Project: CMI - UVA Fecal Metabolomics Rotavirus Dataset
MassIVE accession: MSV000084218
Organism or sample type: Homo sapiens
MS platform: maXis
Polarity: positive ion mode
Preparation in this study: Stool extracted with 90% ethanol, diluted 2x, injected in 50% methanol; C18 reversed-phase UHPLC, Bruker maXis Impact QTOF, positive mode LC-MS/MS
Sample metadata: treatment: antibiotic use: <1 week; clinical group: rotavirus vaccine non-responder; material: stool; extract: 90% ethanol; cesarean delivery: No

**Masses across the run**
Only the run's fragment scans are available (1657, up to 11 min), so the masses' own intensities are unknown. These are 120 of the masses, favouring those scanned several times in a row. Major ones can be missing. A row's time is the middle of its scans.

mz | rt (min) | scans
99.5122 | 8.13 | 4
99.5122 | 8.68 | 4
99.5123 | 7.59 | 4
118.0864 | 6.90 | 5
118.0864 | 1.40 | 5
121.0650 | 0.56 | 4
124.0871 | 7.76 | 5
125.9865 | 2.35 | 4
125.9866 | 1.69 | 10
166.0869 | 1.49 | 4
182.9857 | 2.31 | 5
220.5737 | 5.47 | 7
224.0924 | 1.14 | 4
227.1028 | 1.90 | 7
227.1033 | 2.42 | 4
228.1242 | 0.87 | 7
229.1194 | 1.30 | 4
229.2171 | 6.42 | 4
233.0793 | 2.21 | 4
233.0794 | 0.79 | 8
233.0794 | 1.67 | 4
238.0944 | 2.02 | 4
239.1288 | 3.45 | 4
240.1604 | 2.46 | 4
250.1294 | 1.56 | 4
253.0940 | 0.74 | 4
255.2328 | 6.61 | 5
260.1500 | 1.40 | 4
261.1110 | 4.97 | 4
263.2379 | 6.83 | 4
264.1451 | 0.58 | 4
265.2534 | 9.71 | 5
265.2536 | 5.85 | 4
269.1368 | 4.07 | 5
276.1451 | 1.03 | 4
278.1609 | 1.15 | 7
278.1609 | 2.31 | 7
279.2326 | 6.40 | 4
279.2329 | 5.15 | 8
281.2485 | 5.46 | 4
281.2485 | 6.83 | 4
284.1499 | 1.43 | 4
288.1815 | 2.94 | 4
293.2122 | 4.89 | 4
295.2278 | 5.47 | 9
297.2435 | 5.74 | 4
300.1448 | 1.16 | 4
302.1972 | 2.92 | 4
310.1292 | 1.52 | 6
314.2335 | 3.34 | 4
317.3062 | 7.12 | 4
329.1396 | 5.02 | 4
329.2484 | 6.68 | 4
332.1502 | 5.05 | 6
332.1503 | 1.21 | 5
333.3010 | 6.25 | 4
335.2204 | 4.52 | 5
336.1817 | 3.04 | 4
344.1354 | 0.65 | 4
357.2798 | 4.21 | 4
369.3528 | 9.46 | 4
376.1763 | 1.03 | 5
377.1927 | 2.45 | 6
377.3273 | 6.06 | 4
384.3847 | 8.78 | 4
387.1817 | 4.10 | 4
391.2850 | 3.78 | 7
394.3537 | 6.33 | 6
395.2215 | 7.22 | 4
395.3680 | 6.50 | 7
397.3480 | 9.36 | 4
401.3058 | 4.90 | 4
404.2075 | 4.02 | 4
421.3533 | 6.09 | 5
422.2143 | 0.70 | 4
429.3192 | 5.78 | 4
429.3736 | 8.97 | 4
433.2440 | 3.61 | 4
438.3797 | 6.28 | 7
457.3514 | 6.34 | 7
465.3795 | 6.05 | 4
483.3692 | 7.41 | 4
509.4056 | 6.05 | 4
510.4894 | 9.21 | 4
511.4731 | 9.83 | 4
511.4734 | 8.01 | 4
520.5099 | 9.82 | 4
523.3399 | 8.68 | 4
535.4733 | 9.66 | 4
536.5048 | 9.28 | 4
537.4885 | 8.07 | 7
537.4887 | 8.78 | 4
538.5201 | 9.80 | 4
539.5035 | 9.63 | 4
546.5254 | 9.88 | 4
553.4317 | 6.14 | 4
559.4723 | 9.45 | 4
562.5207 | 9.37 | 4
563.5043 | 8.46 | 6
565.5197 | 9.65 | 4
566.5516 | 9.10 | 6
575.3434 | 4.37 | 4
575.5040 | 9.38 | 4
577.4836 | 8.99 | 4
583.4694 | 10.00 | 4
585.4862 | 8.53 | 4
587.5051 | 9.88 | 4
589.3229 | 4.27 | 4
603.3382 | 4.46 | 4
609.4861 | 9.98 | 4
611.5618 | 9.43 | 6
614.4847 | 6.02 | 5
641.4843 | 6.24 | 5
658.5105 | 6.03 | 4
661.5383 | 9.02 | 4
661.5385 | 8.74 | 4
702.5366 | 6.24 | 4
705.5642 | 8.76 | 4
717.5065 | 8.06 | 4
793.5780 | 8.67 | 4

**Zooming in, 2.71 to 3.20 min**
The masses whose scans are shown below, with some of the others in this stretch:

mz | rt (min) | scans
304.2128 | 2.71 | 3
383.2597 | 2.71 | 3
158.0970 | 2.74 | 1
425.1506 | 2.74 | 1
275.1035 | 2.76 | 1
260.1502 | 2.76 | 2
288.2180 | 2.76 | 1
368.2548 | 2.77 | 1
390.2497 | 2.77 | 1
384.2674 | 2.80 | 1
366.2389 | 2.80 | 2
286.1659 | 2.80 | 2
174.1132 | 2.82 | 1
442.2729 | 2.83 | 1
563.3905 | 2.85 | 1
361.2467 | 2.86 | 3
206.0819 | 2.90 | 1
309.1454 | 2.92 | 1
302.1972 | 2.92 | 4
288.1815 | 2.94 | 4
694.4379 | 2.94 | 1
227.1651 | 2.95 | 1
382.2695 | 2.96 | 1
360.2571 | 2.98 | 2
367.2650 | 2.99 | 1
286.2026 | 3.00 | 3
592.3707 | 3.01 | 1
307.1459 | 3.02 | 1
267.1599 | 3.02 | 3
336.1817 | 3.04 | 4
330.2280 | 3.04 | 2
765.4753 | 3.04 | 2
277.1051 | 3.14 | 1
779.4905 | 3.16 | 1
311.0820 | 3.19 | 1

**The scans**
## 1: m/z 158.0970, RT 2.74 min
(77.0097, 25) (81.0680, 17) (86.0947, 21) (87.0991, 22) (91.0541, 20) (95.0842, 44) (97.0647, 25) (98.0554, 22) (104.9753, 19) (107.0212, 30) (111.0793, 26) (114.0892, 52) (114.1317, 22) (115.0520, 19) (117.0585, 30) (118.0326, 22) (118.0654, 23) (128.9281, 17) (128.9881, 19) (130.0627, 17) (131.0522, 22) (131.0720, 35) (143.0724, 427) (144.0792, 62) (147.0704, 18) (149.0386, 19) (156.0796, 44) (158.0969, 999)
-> Likely formula C11H11N ([M+H]+, ion C11H12N+).
Peak formulas, by exact mass: 91.0541: C7H7+ (loss of C4H5N); 118.0654: C8H8N+ (loss of C3H4); 143.0724: C10H9N+•; 158.0969: C11H12N+ (precursor)

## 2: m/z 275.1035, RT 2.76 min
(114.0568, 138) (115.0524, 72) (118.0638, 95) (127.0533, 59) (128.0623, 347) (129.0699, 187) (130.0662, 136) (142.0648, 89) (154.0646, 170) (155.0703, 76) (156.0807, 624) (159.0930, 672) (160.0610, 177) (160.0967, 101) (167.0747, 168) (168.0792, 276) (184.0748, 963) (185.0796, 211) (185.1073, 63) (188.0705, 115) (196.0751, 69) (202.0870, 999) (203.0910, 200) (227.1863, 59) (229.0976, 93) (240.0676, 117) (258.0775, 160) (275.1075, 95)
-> Mass differences fit NH3 to 258.0775. Low-mass fragments fit 156.0807 C11H10N+, 142.0648 C10H8N+, 129.0699 C10H9+.

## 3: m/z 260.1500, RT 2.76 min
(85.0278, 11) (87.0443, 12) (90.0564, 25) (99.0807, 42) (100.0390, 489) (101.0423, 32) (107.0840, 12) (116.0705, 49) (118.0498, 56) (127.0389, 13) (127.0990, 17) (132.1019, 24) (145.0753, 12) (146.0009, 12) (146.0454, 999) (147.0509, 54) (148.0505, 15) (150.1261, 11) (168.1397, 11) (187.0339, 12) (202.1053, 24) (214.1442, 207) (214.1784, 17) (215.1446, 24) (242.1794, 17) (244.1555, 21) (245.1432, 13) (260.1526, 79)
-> Likely formula C12H21NO5 ([M+H]+, ion C12H22NO5+).
Candidates for C12H21NO5 [M+H]+, with the chance of each: 0.20 CCCCCC(=O)CC(NC(C)C(=O)O)C(=O)O (in silico); 0.80 not listed
Peak formulas, by exact mass: 99.0807: C6H11O+; 100.0390: C4H6NO2+; 116.0705: C5H10NO2+; 118.0498: C4H8NO3+; 146.0454: C5H8NO4+; 214.1442: C11H20NO3+ (loss of CH2O2); 260.1526: C12H22NO5+ (precursor)

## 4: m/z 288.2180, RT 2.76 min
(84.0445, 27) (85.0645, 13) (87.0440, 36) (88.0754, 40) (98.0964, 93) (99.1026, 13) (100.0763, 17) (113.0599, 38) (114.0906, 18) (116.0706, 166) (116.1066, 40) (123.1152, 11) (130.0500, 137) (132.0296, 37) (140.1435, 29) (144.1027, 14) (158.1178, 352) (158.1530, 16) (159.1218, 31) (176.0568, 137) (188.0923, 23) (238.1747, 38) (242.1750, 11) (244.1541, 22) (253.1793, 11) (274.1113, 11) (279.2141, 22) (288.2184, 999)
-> Tentative composition C15H30NO4+.
Peak formulas, by exact mass: 84.0445: C4H6NO+; 87.0440: C4H7O2+; 88.0754: C4H10NO+; 98.0964: C6H12N+; 100.0763: C5H10NO+; 113.0599: C6H9O2+; 114.0906: C6H12NO+; 116.0706: C5H10NO2+; 116.1066: C6H14NO+; 130.0500: C5H8NO3+; 132.0296: C4H6NO4+; 140.1435: C9H18N+; 158.1178: C8H16NO2+; 188.0923: C8H14NO4+; 244.1541: C12H22NO4+ (loss of C3H8); 288.2184: C15H30NO4+ (precursor)

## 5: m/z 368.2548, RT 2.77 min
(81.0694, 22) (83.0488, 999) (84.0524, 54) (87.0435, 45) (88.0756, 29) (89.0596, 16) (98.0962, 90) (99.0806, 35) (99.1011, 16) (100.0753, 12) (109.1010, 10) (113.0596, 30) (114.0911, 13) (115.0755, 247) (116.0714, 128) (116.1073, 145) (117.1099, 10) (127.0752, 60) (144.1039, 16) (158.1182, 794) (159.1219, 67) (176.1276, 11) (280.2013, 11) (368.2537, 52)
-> Tentative formulas, best first: C19H34N3O4+, score 0.62. If right, neutral C19H33N3O4, [M+H]+. Under C19H34N3O4+: assigned ions: 158.1182 C8H16NO2+, 127.0752 C7H11O2+, 116.1073 C6H14NO+, 116.0714 C5H10NO2+, 115.0755 C6H11O2+, 98.0962 C6H12N+, 87.0435 C4H7O2+, 83.0488 C5H7O+.

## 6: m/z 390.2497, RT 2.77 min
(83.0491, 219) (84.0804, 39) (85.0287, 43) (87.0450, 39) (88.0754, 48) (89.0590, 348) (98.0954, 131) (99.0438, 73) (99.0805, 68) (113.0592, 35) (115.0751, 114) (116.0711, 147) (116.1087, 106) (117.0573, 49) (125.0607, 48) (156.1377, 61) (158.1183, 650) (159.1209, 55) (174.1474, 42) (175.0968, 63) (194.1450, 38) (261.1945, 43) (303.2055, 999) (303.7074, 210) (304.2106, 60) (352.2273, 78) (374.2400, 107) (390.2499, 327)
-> Low-mass fragments fit 158.1183 C8H16NO2+, 116.0711 C5H10NO2+, 99.0805 C6H11O+, 83.0491 C5H7O+.

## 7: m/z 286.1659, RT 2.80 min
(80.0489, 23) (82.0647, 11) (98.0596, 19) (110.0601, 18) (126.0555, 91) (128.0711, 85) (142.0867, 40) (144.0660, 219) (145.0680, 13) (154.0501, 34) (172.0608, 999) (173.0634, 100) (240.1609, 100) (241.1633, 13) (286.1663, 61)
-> Likely formula C14H23NO5 ([M+H]+, ion C14H24NO5+).
Peak formulas, by exact mass: 126.0555: C6H8NO2+; 128.0711: C6H10NO2+; 142.0867: C7H12NO2+; 144.0660: C6H10NO3+; 172.0608: C7H10NO4+; 240.1609: C13H22NO3+ (loss of CH2O2); 286.1663: C14H24NO5+ (precursor)

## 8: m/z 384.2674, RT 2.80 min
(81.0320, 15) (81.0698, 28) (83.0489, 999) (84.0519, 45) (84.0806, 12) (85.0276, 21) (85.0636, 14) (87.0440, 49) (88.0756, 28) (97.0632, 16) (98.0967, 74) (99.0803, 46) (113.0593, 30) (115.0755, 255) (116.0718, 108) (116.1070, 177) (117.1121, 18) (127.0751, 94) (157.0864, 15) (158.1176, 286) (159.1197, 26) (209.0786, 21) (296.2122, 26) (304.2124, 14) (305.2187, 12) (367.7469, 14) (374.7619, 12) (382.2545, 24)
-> Tentative formulas, best first: C21H39NO3P+, score 0.19. Low-mass fragments fit 115.0755 C6H11O2+, 98.0967 C6H12N+.

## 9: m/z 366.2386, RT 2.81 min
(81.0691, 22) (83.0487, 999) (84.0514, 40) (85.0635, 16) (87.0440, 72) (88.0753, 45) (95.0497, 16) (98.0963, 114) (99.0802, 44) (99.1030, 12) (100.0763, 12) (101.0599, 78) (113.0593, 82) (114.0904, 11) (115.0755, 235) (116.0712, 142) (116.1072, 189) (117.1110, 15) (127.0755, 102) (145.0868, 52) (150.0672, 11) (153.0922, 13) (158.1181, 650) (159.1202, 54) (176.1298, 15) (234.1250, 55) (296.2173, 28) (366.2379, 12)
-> Tentative formulas, best first: C19H32N3O4+, score 0.11. Low-mass fragments fit 158.1181 C8H16NO2+, 145.0868 C7H13O3+, 127.0755 C7H11O2+, 116.1072 C6H14NO+, 116.0712 C5H10NO2+, 115.0755 C6H11O2+, 101.0599 C5H9O2+, 98.0963 C6H12N+, 87.0440 C4H7O2+.

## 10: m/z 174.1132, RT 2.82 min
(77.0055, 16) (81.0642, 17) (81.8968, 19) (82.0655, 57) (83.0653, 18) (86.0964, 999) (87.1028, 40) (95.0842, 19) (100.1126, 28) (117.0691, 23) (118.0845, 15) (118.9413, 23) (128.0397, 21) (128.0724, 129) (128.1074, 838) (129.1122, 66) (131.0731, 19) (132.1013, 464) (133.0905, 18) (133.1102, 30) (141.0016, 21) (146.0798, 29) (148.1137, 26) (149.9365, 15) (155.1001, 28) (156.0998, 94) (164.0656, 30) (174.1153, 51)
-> Likely formula C8H15NO3 ([M+H]+, ion C8H16NO3+). Class: Carboxylic acids and derivatives. A better scan would help confirm this.
Candidates for C8H15NO3 [M+H]+, with the chance of each: 0.46 N-acetyl-l-leucine, CC(=O)NC(CC(C)C)C(=O)O; 0.09 N-Acetyl-allo-isoleucine, CCC(C)C(NC(C)=O)C(=O)O; 0.03 N-acetyl-d-norleucine, CCCCC(NC(C)=O)C(=O)O; 0.42 not listed
Peak formulas, by exact mass: 82.0655: C5H8N+ (loss of C3H8O3); 86.0964: C5H12N+ (loss of C3H4O3); 128.1074: C7H14NO+ (loss of CH2O2); 132.1013: C6H14NO2+ (loss of C2H2O)

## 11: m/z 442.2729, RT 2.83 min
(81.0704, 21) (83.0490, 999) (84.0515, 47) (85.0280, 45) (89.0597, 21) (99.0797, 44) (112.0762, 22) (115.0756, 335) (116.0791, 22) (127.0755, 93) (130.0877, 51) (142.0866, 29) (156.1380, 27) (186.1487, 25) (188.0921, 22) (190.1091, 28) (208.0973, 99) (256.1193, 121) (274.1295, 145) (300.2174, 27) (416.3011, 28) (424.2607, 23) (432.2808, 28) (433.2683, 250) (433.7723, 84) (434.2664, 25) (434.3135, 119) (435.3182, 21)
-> Tentative formulas, best first: C23H41NO5P+, score 0.84. If right, neutral C23H40NO5P, [M+H]+. Under C23H41NO5P+: peaks explained: 127.0755 C7H11O2+, 115.0756 C6H11O2+, 99.0797 C6H11O+, 85.0280 C4H5O2+, 83.0490 C5H7O+.

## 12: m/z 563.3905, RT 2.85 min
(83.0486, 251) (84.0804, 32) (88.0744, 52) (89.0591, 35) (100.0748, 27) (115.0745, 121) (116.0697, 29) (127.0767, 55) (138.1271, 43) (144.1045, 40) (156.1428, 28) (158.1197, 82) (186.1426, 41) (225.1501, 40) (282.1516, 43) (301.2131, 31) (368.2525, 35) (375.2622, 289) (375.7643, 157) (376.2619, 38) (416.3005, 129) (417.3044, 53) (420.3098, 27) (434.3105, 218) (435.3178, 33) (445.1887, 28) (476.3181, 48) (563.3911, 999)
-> Low-mass fragments fit 84.0804 C5H10N+.

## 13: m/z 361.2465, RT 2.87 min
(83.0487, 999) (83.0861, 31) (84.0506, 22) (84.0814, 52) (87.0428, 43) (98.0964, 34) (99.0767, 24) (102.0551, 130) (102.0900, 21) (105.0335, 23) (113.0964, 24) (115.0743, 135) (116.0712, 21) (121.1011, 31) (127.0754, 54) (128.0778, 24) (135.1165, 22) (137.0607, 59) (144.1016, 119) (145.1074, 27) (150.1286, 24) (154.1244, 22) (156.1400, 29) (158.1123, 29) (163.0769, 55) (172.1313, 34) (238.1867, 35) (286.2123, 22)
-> Low-mass fragments fit 137.0607 C8H9O2+, 127.0754 C7H11O2+, 102.0551 C4H8NO2+, 84.0814 C5H10N+.

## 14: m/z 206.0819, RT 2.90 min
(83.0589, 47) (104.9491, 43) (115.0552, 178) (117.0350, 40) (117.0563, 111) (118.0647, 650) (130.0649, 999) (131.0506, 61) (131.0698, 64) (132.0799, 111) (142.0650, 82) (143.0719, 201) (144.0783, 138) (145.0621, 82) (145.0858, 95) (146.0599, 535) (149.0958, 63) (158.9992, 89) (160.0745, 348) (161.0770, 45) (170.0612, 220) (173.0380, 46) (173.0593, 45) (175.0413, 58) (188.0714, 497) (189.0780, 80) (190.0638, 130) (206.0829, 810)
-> Level 3: C11H11NO3 | [M+H]+ | Indolelactic acid or isomer | O=C(O)C(O)Cc1c[nH]c2ccccc12.
Peak formulas, by exact mass: 115.0552: C9H7+ (loss of C2H5NO3); 118.0647: C8H8N+ (loss of C3H4O3); 130.0649: C9H8N+ (loss of C2H4O3); 142.0650: C10H8N+ (loss of CH2O2 + H2O); 146.0599: C9H8NO+ (loss of C2H4O2); 170.0612: C11H8NO+ (loss of 2 H2O); 188.0714: C11H10NO2+ (loss of H2O); 206.0829: C11H12NO3+ (precursor)

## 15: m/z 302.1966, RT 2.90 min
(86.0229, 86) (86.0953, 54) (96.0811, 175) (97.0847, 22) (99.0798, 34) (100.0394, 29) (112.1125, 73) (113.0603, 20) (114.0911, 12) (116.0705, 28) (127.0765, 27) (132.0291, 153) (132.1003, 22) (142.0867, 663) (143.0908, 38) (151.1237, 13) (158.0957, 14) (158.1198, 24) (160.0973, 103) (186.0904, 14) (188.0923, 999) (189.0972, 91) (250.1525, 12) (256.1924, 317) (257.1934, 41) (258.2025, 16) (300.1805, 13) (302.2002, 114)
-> Likely formula C15H27NO5 ([M+H]+, ion C15H28NO5+).
Peak formulas, by exact mass: 86.0229: C3H4NO2+; 96.0811: C6H10N+; 112.1125: C7H14N+; 132.0291: C4H6NO4+; 142.0867: C7H12NO2+; 160.0973: C7H14NO3+; 188.0923: C8H14NO4+; 256.1924: C14H26NO3+ (loss of CH2O2); 302.2002: C15H28NO5+ (precursor)

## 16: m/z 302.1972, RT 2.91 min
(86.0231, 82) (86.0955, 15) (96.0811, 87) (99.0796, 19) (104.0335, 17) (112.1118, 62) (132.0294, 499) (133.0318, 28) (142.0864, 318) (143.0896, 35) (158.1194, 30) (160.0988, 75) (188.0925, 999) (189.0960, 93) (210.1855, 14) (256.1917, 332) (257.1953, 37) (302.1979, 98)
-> Likely formula C15H27NO5 ([M+H]+, ion C15H28NO5+). Class: Carboxylic acids and derivatives.
Peak formulas, by exact mass: 86.0231: C3H4NO2+; 96.0811: C6H10N+; 112.1118: C7H14N+; 132.0294: C4H6NO4+; 142.0864: C7H12NO2+; 188.0925: C8H14NO4+; 256.1917: C14H26NO3+ (loss of CH2O2); 302.1979: C15H28NO5+ (precursor)

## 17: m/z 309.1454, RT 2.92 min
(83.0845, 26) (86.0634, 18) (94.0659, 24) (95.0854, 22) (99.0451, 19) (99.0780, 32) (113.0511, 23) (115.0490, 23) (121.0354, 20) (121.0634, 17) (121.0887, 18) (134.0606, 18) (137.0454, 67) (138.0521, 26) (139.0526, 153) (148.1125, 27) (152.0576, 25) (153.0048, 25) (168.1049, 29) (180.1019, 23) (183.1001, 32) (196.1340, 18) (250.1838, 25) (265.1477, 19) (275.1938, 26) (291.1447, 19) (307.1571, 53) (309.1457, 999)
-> Mass differences fit C5H7NO3 to 180.1019. Low-mass fragments fit 148.1125 C10H14N+, 95.0854 C7H11+, 94.0659 C6H8N+.

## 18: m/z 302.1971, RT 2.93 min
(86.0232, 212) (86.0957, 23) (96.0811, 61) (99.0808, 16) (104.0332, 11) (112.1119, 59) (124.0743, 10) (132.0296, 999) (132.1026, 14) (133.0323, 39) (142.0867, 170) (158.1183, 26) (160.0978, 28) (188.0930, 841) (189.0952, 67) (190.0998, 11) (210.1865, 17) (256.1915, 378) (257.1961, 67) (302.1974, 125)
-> Likely formula C15H27NO5 ([M+H]+, ion C15H28NO5+). Class: Carboxylic acids and derivatives.
Peak formulas, by exact mass: 86.0232: C3H4NO2+; 96.0811: C6H10N+; 112.1119: C7H14N+; 132.0296: C4H6NO4+; 142.0867: C7H12NO2+; 188.0930: C8H14NO4+; 256.1915: C14H26NO3+ (loss of CH2O2); 302.1974: C15H28NO5+ (precursor)

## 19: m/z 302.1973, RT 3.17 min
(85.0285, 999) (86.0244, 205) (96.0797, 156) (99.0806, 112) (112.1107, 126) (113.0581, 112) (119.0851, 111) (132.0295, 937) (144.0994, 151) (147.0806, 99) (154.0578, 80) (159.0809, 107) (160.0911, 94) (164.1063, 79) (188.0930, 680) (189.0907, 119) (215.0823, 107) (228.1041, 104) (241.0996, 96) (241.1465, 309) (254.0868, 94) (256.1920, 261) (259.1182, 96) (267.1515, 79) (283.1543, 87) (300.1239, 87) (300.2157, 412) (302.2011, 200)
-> Ion formula C15H28NO5+; adduct and structure open.
Peak formulas, by exact mass: 85.0285: C4H5O2+; 86.0244: C3H4NO2+; 99.0806: C6H11O+; 119.0851: C9H11+; 132.0295: C4H6NO4+; 147.0806: C10H11O+; 159.0809: C11H11O+; 188.0930: C8H14NO4+; 189.0907: C12H13O2+; 256.1920: C14H26NO3+ (loss of CH2O2)

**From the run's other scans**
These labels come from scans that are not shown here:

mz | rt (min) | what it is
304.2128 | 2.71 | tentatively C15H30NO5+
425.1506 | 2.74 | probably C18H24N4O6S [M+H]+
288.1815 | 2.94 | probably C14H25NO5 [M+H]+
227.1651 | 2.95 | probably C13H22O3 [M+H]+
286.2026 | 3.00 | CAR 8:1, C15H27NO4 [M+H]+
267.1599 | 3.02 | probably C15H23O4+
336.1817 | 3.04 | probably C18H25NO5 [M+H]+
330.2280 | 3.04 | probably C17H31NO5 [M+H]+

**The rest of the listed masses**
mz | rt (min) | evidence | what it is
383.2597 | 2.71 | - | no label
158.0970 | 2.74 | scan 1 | probably C11H11N [M+H]+
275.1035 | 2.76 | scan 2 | no label
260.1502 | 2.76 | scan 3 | probably C12H21NO5 [M+H]+
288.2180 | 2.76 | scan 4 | tentatively C15H30NO4+
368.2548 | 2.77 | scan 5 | no label
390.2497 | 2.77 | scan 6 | no label
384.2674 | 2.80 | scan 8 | no label
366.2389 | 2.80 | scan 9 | no label
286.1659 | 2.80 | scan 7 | probably C14H23NO5 [M+H]+
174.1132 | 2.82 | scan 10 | probably C8H15NO3 [M+H]+
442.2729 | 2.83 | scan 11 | no label
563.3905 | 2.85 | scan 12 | no label
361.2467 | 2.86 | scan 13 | no label
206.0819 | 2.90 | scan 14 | tentatively Indolelactic acid or an isomer, C11H11NO3 [M+H]+
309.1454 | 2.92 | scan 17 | no label
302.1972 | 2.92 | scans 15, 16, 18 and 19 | probably C15H27NO5 [M+H]+
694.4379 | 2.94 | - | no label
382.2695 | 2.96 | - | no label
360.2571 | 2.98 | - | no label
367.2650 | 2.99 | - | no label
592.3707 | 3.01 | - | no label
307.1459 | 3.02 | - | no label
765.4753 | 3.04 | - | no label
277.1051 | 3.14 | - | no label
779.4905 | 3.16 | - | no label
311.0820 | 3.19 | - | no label